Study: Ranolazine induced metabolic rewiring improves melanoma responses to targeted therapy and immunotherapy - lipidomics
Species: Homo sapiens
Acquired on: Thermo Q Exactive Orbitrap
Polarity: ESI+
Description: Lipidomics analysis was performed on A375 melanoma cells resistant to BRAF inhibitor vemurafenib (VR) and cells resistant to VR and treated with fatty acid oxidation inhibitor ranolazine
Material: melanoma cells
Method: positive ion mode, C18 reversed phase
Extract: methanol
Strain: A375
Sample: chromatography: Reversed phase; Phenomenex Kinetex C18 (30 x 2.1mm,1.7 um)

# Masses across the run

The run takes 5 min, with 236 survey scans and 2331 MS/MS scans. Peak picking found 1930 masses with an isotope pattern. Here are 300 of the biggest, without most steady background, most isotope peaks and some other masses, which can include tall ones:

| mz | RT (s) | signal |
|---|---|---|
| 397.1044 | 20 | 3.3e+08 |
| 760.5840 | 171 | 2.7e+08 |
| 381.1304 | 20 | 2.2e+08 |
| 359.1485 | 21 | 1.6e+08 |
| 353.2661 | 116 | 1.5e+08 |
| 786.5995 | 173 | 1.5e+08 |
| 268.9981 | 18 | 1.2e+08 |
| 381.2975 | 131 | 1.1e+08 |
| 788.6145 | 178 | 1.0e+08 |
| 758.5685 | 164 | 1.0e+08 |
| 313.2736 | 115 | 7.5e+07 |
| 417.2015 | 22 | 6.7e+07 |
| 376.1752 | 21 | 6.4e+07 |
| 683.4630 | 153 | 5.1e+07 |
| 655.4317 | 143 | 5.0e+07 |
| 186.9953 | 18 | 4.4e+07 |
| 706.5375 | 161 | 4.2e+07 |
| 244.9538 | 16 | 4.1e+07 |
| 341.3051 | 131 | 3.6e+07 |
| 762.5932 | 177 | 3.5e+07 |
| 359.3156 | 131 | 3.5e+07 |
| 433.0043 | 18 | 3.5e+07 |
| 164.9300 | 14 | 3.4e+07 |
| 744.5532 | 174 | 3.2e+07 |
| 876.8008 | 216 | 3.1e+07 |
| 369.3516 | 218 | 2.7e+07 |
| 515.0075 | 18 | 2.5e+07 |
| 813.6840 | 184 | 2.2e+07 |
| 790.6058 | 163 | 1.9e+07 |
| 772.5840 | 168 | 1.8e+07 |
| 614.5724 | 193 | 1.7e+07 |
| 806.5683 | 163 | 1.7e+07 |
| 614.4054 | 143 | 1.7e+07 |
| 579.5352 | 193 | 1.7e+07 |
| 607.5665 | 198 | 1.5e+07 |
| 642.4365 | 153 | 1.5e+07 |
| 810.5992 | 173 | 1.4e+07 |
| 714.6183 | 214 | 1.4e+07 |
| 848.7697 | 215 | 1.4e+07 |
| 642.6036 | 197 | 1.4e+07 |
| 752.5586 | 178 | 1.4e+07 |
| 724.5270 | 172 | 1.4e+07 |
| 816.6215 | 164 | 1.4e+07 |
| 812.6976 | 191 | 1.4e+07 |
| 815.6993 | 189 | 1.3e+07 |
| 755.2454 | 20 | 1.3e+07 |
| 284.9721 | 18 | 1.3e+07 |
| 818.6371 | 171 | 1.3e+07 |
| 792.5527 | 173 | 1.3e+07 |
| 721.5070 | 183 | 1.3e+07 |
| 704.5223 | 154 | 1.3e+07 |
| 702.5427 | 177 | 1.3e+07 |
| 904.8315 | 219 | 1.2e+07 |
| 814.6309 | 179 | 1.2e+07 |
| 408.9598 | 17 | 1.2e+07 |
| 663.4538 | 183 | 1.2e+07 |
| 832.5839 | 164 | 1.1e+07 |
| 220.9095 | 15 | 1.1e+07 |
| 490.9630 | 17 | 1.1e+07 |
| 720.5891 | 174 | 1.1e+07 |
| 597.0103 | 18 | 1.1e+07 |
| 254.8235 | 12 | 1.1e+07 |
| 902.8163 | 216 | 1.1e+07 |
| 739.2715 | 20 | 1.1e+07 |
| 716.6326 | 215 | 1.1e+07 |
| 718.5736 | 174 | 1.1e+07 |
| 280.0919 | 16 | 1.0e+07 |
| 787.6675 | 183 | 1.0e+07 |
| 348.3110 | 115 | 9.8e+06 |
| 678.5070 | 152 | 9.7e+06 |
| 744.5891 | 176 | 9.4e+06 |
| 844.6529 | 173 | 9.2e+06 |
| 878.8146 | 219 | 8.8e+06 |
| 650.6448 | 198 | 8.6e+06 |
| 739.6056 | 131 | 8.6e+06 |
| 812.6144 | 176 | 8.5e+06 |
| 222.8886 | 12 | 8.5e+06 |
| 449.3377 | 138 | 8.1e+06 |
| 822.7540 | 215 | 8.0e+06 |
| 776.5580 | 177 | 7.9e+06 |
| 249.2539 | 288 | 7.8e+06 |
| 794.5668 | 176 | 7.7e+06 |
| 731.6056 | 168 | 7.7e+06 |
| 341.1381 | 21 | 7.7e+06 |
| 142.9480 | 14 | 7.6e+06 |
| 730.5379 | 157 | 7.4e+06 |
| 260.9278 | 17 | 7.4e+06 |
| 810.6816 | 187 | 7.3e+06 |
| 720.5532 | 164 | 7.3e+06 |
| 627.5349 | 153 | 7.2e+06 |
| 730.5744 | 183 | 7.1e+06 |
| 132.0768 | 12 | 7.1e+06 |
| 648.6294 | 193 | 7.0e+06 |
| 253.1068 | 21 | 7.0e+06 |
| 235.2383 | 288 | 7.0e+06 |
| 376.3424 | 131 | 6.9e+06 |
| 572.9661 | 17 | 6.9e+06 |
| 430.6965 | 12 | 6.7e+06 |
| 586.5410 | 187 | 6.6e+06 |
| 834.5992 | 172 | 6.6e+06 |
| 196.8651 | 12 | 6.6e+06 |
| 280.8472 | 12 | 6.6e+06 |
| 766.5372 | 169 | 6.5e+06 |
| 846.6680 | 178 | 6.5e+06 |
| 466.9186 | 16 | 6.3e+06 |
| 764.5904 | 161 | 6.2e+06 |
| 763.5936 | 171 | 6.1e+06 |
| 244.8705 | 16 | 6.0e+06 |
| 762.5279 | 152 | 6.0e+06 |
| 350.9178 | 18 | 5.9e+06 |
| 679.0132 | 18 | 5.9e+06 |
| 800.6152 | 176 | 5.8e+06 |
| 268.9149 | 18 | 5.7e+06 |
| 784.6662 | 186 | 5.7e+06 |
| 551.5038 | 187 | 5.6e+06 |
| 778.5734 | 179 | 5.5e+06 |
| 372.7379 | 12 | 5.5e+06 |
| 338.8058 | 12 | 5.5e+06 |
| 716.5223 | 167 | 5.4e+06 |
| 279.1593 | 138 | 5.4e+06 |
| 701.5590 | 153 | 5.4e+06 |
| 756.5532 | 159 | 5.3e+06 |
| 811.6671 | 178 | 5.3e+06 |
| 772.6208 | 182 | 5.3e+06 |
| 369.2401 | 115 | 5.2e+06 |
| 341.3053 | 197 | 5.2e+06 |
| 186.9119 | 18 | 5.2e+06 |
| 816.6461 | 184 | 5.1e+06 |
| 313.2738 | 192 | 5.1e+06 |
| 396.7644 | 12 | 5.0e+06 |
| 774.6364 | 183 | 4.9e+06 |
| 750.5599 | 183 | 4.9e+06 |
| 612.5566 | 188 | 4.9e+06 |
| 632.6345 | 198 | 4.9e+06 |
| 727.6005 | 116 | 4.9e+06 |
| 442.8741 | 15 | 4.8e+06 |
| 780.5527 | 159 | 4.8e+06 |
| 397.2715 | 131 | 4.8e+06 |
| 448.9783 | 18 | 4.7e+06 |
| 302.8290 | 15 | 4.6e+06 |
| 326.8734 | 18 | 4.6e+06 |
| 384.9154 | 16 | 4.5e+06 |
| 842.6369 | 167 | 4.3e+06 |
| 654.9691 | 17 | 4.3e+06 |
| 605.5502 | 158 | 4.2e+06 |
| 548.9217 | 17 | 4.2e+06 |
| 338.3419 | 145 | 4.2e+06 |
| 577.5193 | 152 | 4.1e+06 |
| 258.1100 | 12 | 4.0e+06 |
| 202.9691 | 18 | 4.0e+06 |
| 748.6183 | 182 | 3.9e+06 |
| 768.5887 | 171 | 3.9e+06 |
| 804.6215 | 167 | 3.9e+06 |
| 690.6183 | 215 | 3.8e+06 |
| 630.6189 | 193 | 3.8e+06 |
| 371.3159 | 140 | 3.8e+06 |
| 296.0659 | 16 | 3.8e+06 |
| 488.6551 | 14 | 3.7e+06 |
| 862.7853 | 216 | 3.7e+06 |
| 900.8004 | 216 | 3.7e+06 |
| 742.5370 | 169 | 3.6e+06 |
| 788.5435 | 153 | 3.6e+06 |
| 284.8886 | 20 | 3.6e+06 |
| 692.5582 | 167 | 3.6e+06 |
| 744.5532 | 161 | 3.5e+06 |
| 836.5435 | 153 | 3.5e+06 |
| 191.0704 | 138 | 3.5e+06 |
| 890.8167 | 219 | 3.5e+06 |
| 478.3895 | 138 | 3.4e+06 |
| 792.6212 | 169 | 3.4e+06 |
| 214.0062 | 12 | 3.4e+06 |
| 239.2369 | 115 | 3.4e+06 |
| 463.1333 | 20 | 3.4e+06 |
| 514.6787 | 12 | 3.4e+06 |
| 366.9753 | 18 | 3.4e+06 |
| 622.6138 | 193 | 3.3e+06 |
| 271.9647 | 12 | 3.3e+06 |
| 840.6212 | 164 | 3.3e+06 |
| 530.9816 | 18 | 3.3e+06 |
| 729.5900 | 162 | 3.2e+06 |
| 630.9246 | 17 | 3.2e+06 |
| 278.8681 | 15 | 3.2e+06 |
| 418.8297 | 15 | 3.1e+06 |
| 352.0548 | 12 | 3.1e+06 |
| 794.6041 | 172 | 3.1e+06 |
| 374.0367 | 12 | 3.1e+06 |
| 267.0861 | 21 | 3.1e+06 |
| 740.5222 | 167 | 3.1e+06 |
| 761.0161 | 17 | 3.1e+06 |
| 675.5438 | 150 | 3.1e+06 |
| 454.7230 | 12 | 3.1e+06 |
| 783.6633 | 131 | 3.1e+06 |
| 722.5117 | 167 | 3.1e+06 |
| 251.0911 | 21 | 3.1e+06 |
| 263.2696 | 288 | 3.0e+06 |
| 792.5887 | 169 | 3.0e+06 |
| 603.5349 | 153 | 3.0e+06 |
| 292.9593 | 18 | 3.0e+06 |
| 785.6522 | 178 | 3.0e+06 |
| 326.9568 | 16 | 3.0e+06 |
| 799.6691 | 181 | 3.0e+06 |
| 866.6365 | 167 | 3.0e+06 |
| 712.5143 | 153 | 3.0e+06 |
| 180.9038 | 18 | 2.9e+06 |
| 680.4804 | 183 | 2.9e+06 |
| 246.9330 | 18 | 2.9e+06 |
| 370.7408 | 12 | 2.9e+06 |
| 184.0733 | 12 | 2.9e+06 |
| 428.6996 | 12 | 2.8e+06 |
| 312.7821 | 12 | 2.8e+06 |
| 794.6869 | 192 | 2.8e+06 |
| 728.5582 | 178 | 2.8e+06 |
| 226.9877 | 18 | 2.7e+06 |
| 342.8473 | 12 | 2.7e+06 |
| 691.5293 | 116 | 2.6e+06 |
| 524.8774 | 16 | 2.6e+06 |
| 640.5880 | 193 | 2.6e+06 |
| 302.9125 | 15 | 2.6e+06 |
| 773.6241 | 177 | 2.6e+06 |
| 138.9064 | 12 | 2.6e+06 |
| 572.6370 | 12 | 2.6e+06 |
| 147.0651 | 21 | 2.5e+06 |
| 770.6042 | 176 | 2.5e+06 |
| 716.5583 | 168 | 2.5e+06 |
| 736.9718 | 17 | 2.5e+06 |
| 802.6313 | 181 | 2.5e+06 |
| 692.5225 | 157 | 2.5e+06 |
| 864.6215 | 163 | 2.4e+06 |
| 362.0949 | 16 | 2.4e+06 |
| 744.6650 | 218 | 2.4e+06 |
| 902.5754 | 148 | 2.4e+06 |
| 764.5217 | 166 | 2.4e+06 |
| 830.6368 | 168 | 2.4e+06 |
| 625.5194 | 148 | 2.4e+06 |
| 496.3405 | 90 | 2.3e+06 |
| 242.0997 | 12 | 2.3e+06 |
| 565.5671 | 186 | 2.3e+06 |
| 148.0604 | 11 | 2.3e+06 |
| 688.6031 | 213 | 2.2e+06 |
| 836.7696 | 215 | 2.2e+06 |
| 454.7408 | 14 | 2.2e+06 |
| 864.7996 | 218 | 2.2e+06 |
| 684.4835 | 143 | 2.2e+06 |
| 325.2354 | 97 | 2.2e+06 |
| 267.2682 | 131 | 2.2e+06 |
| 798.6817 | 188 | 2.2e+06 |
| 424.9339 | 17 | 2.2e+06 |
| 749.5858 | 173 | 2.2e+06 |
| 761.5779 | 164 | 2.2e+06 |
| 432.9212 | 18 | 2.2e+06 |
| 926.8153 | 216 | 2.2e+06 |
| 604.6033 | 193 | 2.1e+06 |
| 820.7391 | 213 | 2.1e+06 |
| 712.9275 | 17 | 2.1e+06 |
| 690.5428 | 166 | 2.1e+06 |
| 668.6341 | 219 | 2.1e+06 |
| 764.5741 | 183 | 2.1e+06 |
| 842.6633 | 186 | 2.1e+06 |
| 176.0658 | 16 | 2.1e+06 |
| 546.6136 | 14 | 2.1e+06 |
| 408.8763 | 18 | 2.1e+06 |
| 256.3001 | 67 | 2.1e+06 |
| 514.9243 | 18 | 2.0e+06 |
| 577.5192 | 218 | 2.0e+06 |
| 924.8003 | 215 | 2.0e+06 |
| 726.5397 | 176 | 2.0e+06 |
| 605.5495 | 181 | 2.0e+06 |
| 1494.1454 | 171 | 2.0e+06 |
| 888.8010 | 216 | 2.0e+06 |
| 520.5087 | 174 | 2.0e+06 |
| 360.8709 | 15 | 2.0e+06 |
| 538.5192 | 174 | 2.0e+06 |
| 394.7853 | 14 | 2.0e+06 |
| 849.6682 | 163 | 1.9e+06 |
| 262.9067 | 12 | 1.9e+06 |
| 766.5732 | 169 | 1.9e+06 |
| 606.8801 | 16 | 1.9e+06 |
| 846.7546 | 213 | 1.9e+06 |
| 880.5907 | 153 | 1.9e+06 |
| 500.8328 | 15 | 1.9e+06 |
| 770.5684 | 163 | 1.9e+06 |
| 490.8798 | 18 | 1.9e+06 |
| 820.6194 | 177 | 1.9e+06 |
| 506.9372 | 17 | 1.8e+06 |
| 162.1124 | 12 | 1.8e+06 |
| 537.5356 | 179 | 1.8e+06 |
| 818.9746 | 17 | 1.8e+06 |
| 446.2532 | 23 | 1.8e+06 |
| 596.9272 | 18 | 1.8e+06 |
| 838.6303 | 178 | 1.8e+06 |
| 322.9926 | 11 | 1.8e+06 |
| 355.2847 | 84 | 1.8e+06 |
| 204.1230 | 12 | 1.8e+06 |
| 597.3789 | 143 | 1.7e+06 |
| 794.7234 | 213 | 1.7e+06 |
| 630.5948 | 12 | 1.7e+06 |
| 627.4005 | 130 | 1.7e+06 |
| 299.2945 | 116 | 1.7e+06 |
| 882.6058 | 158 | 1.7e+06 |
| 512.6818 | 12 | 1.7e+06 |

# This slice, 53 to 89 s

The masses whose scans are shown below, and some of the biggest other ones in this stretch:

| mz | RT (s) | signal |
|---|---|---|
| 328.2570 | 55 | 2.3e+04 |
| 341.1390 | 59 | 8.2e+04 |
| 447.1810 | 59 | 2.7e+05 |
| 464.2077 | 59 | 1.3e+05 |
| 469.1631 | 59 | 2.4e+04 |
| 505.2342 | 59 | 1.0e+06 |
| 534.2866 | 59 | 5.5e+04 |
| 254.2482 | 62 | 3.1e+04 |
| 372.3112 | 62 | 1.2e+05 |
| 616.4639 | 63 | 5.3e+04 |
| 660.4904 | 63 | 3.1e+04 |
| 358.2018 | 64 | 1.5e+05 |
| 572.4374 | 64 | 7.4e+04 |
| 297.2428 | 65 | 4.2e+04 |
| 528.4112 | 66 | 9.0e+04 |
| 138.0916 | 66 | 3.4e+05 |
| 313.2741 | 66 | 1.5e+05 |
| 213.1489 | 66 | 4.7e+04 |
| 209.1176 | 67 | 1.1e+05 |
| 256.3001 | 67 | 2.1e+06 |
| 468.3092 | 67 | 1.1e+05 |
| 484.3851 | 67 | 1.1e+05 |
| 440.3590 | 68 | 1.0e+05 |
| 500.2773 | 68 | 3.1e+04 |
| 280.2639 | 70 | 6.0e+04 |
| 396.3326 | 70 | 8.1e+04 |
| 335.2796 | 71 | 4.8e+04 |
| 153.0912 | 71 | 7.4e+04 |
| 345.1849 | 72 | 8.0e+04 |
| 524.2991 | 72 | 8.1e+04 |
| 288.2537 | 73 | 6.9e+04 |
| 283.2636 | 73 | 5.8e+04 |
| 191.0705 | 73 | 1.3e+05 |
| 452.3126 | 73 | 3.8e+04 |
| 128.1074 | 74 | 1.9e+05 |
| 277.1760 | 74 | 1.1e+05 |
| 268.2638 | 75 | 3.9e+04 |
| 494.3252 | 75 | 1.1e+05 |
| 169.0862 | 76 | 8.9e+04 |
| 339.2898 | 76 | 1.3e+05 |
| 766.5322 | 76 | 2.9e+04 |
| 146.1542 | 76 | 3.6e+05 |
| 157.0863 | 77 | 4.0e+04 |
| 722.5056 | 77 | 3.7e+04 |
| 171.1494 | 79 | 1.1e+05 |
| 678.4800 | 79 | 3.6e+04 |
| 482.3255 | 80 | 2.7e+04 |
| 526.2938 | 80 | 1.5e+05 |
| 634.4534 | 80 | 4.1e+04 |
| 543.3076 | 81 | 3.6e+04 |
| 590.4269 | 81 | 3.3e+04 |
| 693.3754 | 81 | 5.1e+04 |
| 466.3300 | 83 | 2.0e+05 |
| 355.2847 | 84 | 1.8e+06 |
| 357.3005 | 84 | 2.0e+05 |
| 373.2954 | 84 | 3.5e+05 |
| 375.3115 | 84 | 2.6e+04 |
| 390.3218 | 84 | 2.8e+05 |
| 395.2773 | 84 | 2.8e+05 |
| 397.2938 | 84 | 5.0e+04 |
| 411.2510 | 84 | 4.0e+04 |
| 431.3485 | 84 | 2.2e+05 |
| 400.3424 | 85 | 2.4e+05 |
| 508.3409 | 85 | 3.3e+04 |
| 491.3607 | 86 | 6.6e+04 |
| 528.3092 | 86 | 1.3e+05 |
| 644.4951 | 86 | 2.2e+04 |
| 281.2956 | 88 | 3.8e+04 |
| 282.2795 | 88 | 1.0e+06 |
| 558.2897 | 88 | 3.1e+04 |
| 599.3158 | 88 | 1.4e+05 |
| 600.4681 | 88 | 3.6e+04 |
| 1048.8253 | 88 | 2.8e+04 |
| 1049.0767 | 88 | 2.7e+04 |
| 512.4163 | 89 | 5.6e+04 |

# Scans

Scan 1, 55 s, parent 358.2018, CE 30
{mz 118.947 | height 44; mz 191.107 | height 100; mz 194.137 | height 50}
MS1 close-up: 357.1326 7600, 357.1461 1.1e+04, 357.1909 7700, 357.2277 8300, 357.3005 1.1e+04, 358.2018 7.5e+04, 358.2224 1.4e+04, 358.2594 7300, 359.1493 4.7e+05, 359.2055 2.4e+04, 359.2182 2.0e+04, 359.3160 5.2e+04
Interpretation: Best ion formula, uncertain: C21H28NO4+.

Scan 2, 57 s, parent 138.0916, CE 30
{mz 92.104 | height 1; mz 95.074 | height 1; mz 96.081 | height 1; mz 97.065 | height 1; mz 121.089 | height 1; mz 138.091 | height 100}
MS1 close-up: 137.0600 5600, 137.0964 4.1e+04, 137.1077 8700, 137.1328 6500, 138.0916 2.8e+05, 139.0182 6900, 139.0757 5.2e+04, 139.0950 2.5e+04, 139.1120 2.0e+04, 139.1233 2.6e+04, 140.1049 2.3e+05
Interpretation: Losses from the precursor: C2H2O to 96.081. Assigned product ions: 97.065 C6H9O+, 96.081 C6H10N+. Composition C8H12NO+; not identified further.

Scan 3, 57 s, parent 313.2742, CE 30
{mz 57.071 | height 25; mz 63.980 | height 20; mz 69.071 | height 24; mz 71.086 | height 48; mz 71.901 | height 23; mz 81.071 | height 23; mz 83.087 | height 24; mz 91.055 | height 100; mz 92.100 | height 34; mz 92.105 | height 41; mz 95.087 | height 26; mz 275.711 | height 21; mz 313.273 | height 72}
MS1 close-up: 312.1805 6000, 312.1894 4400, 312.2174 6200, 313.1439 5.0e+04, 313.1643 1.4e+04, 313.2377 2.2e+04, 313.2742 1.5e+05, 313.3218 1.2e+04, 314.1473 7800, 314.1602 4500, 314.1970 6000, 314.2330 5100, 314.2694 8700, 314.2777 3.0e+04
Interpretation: Low-mass fragments fit 95.087 C7H11+, 91.055 C7H7+, 71.086 C5H11+, 69.071 C5H9+, 57.071 C4H9+. Possible markers: 91.055 (benzyl or tropylium). No formula scored well. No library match.

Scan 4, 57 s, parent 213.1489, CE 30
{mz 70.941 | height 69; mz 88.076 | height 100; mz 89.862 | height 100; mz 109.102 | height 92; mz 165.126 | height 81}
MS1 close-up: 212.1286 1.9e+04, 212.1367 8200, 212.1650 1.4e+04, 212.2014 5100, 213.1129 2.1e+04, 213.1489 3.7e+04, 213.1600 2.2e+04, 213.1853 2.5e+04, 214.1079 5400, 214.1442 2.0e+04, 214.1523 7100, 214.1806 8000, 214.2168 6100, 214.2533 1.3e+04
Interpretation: Composition C12H21O3+; not identified further. This scan alone may not settle the call. Much of the strong signal is not assigned to this ion. The spectrum may be mixed.

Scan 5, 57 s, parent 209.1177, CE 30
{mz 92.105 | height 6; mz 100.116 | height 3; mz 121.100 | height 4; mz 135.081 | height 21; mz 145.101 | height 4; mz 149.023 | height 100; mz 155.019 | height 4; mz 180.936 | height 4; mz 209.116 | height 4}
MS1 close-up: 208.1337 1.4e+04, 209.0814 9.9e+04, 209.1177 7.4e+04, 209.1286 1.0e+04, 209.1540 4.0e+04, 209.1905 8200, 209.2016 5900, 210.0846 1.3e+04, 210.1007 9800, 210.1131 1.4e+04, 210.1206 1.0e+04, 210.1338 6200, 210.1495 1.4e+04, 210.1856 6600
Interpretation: Best ion formula, uncertain: C12H17O3+. Possibly formed in the source. Much of the strong signal is not assigned to this ion. The spectrum may be mixed.

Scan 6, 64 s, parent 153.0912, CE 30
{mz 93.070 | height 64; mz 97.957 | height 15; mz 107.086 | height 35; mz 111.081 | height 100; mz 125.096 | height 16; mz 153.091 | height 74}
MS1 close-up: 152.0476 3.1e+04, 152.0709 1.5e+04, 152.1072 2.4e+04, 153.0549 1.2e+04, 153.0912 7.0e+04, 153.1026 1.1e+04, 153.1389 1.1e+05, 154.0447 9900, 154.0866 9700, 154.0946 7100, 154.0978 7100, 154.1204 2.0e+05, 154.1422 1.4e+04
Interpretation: Composition C9H13O2+; not identified further.

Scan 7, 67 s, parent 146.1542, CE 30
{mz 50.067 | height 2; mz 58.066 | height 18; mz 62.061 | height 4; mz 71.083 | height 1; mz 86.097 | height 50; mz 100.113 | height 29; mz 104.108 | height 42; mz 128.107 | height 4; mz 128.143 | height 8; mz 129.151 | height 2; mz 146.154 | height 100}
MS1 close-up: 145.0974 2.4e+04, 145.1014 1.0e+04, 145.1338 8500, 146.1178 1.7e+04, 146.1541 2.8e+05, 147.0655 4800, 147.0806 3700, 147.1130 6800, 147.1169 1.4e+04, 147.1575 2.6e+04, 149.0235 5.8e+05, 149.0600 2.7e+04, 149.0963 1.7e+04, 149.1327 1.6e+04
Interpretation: Fragment formulas: 128.143 C8H18N+, 104.108 C5H14NO+, 100.113 C6H14N+, 86.097 C5H12N+, 62.061 C2H8NO+, 58.066 C3H8N+. Ion C8H20NO+, likely [M+H]+ of C8H19NO; structure open. Likely class: Organonitrogen compounds.
Chance of each structure for C8H19NO [M+H]+: 0.31 N-ethyl-N-propylpropan-1-amine oxide, CCC[N+]([O-])(CC)CCC; 0.06 CCCC[N+](C)([O-])CCC (in silico); 0.63 something else

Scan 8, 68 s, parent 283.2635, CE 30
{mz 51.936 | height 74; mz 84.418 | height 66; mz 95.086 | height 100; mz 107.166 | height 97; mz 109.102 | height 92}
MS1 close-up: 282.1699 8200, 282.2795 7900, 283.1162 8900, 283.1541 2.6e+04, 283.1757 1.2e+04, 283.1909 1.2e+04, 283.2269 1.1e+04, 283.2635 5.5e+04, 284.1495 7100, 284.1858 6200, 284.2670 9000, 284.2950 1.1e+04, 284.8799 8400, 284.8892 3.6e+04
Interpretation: Fragments: 109.102 C8H13+, 95.086 C7H11+. Composition C18H35O2+; not identified further. Possibly formed in the source. Much of the strong signal is not assigned to this ion. The spectrum may be mixed.

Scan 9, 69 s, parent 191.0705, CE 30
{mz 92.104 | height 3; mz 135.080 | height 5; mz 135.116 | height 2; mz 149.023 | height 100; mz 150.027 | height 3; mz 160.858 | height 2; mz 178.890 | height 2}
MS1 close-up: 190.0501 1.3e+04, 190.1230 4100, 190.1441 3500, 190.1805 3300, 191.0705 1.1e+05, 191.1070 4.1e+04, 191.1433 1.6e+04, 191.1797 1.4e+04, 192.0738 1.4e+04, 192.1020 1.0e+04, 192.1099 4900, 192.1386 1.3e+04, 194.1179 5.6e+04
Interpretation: Assigned ions: 149.023 C8H5O3+, 135.080 C9H11O+. Composition C11H11O3+; not identified further.
Chance of each structure for C11H12O4 [M+H-H2O]+: 0.19 2-propoxycarbonylbenzoic acid, CCCOC(=O)c1ccccc1C(=O)O; 0.81 something else

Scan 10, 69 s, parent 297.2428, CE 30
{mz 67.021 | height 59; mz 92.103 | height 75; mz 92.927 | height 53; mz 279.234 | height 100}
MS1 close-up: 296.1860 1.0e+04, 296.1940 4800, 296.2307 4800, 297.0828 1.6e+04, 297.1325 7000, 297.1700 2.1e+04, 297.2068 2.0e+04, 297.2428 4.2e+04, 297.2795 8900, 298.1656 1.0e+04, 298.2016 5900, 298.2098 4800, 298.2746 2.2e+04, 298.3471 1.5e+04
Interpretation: Losses from the precursor: H2O to 279.234. Ion C18H33O3+, likely [M+H]+ of C18H32O3; structure open. Much of the strong signal is not assigned to this ion. The spectrum may be mixed.

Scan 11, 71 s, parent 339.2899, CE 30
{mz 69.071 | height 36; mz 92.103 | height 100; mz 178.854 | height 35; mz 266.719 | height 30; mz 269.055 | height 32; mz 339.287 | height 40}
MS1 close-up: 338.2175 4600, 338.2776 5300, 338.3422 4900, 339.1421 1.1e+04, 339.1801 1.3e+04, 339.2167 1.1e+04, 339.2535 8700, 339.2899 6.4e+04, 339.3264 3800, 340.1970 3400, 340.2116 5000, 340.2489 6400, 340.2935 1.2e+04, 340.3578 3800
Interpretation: Composition C21H39O3+; not identified further. This scan alone may not settle the call. Much of the strong signal is not assigned to this ion.

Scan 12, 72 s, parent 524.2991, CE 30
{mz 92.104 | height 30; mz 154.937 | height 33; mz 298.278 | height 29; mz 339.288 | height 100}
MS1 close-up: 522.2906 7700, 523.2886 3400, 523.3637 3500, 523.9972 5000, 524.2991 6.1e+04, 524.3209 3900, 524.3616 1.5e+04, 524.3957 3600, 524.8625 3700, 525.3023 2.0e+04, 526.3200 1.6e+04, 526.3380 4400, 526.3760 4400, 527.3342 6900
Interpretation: Best ion formula, uncertain: C24H47NO9P+. This scan alone may not settle the call.

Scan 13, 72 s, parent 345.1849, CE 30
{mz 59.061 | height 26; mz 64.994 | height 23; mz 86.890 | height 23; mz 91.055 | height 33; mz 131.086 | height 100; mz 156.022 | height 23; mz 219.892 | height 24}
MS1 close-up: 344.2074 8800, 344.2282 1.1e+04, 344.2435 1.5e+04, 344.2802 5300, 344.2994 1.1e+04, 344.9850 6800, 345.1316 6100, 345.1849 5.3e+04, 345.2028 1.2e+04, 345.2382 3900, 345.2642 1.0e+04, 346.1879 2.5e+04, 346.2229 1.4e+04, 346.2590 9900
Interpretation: Low-mass fragments fit 131.086 C10H11+, 91.055 C7H7+, 59.061 C2H7N2+. Possible markers: 91.055 (benzyl or tropylium). No formula scored well. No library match.

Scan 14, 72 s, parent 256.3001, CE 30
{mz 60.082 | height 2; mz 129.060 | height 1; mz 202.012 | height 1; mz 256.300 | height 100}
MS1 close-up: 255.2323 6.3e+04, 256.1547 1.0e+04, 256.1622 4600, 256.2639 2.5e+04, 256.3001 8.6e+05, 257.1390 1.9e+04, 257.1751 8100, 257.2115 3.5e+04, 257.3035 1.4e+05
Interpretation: Composition C17H38N+; not identified further. Likely class: Organonitrogen compounds.

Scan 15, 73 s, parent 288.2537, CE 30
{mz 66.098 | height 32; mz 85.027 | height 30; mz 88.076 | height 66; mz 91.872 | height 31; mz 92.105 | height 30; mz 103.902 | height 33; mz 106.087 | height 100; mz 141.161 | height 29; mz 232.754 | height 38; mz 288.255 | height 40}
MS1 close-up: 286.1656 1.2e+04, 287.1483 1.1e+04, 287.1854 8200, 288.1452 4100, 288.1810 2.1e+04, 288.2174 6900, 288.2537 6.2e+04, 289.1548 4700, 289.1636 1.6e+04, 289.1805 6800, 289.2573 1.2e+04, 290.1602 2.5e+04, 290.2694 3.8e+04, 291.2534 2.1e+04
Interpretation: Assigned product ions: 106.087 C4H12NO2+, 88.076 C4H10NO+. [M+H]+ of C16H33NO3; a weak lead is Lauryl diethanolamide, CCCCCCCCCCCC(=O)N(CCO)CCO or something close to it.

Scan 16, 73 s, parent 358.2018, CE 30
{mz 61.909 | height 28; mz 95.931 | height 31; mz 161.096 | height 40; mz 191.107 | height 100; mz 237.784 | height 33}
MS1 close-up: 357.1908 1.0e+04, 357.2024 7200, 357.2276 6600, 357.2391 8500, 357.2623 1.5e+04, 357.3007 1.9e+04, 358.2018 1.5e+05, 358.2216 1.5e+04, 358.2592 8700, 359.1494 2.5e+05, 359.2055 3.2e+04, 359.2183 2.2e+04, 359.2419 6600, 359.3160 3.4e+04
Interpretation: [M+NH4]+ of C21H24O4; best candidate, uncertain: Bisphenol A diglycidyl ether, CC(C)(c1ccc(OCC2CO2)cc1)c1ccc(OCC2CO2)cc1.

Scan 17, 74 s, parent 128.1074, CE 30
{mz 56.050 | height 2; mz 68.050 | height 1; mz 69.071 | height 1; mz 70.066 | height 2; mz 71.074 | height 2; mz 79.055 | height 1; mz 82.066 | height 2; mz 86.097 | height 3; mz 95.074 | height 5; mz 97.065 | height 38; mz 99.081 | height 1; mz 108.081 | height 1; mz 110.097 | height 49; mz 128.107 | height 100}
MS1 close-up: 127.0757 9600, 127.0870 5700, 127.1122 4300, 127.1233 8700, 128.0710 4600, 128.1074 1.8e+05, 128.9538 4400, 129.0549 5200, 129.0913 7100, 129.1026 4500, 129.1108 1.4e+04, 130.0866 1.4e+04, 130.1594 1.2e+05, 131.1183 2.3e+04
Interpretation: Ion C7H14NO+, likely [M+H]+ of C7H13NO; structure open.
Chance of each structure for C7H13NO [M+H]+: 0.21 5-methyliminohexan-2-one, CN=C(C)CCC(C)=O; 0.79 something else

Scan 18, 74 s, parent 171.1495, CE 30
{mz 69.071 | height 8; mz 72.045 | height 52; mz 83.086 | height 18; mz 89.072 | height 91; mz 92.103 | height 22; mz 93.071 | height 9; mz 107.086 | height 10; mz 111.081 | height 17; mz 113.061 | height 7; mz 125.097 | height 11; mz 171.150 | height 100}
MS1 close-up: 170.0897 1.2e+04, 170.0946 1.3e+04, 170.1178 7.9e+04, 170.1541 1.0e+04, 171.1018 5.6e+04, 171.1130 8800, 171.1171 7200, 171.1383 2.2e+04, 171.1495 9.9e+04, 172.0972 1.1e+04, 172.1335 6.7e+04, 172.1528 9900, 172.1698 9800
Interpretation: Assigned product ions: 125.097 C8H13O+, 111.081 C7H11O+, 107.086 C8H11+, 89.072 C3H9N2O+, 83.086 C6H11+, 72.045 C3H6NO+. [M+H]+ of C9H18N2O; best candidate, uncertain: 3-Cyclohexyl-1,1-dimethylurea, CN(C)C(=O)NC1CCCCC1. The spectrum may be mixed.
Chance of each structure for C9H18N2O [M+H]+: 0.63 3-Cyclohexyl-1,1-dimethylurea, CN(C)C(=O)NC1CCCCC1; 0.37 something else

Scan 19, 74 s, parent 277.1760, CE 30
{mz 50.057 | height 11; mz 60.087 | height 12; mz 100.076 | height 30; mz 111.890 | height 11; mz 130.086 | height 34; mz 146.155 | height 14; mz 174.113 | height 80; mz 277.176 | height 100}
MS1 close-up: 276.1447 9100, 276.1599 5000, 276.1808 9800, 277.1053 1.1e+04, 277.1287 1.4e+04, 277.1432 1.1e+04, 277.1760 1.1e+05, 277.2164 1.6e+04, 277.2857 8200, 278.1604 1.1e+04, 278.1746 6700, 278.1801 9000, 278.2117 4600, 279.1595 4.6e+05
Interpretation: Fragments: 174.113 C8H16NO3+, 130.086 C6H12NO2+. Ion C12H25N2O5+, likely [M+H]+ of C12H24N2O5; structure open.

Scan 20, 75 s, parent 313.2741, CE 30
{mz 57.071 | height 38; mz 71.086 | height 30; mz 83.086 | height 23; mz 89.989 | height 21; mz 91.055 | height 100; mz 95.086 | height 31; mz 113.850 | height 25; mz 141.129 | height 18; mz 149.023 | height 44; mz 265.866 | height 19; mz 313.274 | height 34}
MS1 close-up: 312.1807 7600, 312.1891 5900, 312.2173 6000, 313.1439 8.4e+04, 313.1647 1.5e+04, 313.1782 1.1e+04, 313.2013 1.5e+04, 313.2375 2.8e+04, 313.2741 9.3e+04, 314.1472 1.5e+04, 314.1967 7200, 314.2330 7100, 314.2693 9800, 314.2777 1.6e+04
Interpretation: Assigned ions: 141.129 C9H17O+, 95.086 C7H11+, 91.055 C7H7+, 83.086 C6H11+, 71.086 C5H11+, 57.071 C4H9+. Tentatively the lipid MG 16:0 (C19H38O4, [M+H-H2O]+). The spectrum may be mixed.

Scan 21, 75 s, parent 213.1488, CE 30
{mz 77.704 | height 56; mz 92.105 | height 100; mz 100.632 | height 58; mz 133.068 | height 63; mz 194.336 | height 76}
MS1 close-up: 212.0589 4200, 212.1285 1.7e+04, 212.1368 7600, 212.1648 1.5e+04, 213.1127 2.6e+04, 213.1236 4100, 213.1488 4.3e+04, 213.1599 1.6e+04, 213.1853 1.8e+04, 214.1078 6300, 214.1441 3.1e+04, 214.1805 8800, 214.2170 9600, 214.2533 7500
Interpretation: Composition C12H21O3+; not identified further. This scan alone may not settle the call. Much of the strong signal is not assigned to this ion. The spectrum may be mixed.

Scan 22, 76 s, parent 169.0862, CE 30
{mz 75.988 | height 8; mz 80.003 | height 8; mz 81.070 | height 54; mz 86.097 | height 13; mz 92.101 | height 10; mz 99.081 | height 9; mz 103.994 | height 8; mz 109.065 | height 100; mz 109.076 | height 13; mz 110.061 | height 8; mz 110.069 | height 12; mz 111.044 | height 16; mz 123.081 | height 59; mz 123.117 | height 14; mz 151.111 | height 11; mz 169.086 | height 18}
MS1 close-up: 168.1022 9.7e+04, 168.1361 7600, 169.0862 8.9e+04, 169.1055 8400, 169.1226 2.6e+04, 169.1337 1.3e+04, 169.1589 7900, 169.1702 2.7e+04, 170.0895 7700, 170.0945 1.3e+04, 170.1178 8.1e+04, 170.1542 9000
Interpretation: Losses from the precursor: CH2O2 to 123.081, C2H4O2 to 109.065. Low-mass fragments fit 110.061 C6H8NO+, 109.076 C6H9N2+, 109.065 C7H9O+, 99.081 C6H11O+, 81.070 C6H9+. No formula scored well. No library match. The spectrum may be mixed.

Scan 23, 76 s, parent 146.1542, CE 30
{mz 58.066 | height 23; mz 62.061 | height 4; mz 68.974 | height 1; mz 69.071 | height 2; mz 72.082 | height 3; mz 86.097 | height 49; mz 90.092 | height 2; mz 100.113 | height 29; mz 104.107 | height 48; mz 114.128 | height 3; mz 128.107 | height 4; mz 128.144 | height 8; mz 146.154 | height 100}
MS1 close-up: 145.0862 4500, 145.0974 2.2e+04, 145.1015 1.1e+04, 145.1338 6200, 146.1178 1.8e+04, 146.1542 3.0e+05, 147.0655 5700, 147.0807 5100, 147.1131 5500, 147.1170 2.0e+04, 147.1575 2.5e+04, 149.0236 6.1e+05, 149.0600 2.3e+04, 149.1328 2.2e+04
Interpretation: Assigned ions: 104.107 C5H14NO+, 100.113 C6H14N+, 86.097 C5H12N+. Composition C8H20NO+; not identified further. Likely class: Organonitrogen compounds.

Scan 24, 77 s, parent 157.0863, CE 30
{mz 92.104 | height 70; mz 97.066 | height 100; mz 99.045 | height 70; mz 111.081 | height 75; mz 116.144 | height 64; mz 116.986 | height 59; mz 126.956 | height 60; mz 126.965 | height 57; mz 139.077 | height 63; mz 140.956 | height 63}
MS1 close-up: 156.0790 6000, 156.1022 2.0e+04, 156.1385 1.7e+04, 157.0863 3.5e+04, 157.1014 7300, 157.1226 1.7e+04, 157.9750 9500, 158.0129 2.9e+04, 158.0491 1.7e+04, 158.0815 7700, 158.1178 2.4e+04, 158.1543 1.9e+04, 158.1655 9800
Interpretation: Losses from the precursor: H2O to 139.077, CH2O2 to 111.081, C2H4O2 to 97.066. Assigned product ions: 111.081 C7H11O+, 97.066 C6H9O+. Composition C8H13O3+; not identified further. Much of the strong signal is not assigned to this ion. The spectrum may be mixed.

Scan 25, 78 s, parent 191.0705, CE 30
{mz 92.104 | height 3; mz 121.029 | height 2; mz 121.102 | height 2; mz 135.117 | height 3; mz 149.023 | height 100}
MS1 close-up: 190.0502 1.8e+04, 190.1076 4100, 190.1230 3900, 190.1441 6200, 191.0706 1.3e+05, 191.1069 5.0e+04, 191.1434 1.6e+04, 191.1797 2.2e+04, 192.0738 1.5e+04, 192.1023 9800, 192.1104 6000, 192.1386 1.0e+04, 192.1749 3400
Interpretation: Composition C11H11O3+; not identified further.

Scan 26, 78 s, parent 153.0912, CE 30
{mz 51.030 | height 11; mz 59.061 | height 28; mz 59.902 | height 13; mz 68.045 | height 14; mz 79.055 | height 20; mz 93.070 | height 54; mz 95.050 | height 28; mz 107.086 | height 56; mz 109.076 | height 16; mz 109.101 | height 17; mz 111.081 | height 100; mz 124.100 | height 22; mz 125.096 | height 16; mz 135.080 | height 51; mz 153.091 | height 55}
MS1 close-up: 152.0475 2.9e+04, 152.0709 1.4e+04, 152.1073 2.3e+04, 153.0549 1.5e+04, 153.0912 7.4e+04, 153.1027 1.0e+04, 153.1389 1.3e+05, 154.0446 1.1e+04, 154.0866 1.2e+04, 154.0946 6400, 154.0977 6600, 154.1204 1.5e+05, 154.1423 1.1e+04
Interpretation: Fragment formulas: 111.081 C7H11O+, 107.086 C8H11+, 93.070 C7H9+. Composition C9H13O2+; not identified further.

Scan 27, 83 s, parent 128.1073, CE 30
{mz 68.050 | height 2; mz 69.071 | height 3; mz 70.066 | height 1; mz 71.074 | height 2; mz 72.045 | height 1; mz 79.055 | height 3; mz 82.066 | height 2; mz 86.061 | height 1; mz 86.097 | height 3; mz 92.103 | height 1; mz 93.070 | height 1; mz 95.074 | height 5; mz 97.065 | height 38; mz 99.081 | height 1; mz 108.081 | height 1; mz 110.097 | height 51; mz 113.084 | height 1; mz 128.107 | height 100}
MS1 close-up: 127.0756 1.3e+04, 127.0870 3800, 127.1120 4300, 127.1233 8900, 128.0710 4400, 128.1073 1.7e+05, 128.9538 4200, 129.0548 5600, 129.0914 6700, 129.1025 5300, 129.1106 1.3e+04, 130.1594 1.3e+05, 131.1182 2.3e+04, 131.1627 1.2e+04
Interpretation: Fragment formulas: 110.097 C7H12N+, 97.065 C6H9O+, 86.097 C5H12N+, 69.071 C5H9+. Ion C7H14NO+, likely [M+H]+ of C7H13NO; structure open.
Chance of each structure for C7H13NO [M+H]+: 0.21 5-methyliminohexan-2-one, CN=C(C)CCC(C)=O; 0.79 something else

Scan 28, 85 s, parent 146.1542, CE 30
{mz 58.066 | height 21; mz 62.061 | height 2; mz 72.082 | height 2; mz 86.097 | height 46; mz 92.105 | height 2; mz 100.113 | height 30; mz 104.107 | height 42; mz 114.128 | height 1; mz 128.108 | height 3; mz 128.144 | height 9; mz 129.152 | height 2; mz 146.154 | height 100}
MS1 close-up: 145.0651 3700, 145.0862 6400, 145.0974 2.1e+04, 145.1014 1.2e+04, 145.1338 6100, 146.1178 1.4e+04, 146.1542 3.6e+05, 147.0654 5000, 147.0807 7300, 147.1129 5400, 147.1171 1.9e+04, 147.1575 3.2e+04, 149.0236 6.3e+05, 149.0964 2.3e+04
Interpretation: Assigned product ions: 104.107 C5H14NO+, 100.113 C6H14N+, 86.097 C5H12N+, 58.066 C3H8N+. Composition C8H20NO+; not identified further. Likely class: Organonitrogen compounds.

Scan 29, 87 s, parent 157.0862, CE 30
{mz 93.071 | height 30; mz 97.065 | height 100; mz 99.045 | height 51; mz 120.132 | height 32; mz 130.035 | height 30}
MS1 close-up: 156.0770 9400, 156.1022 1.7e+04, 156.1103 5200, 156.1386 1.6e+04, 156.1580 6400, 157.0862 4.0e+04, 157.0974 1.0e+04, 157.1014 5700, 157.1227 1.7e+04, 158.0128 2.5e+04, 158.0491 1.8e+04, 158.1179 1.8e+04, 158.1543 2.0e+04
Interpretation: Composition C8H13O3+; not identified further.

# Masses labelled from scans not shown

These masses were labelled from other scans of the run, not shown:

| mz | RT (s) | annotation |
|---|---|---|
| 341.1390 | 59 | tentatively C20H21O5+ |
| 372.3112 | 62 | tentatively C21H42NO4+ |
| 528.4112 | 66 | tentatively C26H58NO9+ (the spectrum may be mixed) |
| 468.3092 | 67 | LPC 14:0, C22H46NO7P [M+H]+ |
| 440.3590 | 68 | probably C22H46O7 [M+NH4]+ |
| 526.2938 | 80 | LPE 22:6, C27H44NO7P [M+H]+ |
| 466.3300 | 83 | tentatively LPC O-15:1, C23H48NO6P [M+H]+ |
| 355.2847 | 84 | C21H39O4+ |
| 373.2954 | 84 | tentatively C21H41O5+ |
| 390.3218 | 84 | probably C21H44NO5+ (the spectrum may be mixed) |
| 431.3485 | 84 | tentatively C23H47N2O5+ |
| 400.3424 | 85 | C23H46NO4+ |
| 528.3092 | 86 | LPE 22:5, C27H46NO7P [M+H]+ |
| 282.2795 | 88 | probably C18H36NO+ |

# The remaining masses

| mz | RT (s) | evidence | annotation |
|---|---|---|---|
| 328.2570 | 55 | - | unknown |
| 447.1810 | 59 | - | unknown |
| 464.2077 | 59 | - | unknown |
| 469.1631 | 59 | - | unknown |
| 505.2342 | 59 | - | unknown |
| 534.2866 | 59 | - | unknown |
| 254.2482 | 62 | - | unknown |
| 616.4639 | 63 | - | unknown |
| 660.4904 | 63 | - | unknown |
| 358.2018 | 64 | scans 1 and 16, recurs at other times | tentatively Bisphenol A diglycidyl ether, C21H24O4 [M+NH4]+, usually a lab contaminant (perhaps background, or a peak's tail) |
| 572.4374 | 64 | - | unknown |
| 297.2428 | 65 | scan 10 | probably C18H32O3 [M+H]+ (the spectrum may be mixed) |
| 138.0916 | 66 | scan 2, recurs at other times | C8H12NO+ (perhaps background, or a peak's tail) |
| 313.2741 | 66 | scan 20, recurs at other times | tentatively MG 16:0, C19H38O4 [M+H-H2O]+ (the spectrum may be mixed) (perhaps background, or a peak's tail) |
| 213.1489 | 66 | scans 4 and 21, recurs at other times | probably C12H21O3+ (the spectrum may be mixed) (perhaps background, or a peak's tail) |
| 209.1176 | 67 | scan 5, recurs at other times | tentatively C12H17O3+ (the spectrum may be mixed) (perhaps background, or a peak's tail) |
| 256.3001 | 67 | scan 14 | C17H38N+ |
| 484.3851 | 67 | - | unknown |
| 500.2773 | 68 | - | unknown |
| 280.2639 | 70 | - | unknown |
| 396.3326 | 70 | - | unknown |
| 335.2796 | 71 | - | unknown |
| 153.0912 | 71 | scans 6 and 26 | C9H13O2+ |
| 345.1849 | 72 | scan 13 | unknown |
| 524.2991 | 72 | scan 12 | tentatively C24H47NO9P+ |
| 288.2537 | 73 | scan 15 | tentatively Lauryl diethanolamide or an isomer, C16H33NO3 [M+H]+, usually a lab contaminant |
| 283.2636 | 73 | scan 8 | probably C18H35O2+ (the spectrum may be mixed) |
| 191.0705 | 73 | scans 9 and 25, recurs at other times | C11H11O3+ (perhaps background, or a peak's tail) |
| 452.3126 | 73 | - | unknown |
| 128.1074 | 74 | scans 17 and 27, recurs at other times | probably C7H13NO [M+H]+ (perhaps background, or a peak's tail) |
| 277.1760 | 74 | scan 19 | probably C12H24N2O5 [M+H]+ |
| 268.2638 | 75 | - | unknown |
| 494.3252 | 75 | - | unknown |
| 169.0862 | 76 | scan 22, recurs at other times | unknown (perhaps background, or a peak's tail) |
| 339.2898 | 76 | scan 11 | probably C21H39O3+ (the spectrum may be mixed) |
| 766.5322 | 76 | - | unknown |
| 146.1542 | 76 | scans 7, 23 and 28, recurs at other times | probably C8H19NO [M+H]+ (perhaps background, or a peak's tail) |
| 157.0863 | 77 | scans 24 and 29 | probably C8H13O3+ (the spectrum may be mixed) |
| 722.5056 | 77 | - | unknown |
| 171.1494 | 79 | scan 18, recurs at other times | tentatively 3-Cyclohexyl-1,1-dimethylurea, C9H18N2O [M+H]+ (the spectrum may be mixed) (perhaps background, or a peak's tail) |
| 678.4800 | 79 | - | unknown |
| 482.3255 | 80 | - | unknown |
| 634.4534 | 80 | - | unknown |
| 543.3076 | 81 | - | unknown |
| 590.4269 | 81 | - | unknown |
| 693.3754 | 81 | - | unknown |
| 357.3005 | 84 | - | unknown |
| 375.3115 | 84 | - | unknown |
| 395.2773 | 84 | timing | probably [M+Na]+ of the molecule that gives 373.2954 (tentatively C21H40O5) |
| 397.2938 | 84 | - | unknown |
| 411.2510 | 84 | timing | probably [M+K]+ of the molecule that gives 373.2954 (tentatively C21H40O5) |
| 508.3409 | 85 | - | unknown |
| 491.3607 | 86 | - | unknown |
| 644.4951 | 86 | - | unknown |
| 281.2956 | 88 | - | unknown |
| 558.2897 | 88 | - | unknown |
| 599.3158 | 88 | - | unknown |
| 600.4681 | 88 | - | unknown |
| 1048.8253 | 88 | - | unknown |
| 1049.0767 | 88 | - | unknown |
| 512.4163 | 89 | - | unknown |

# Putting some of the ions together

- At 84 s, 3 masses probably come from one molecule, C21H40O5: 373.2954 [M+H]+, 395.2773 [M+Na]+ and 411.2510 [M+K]+.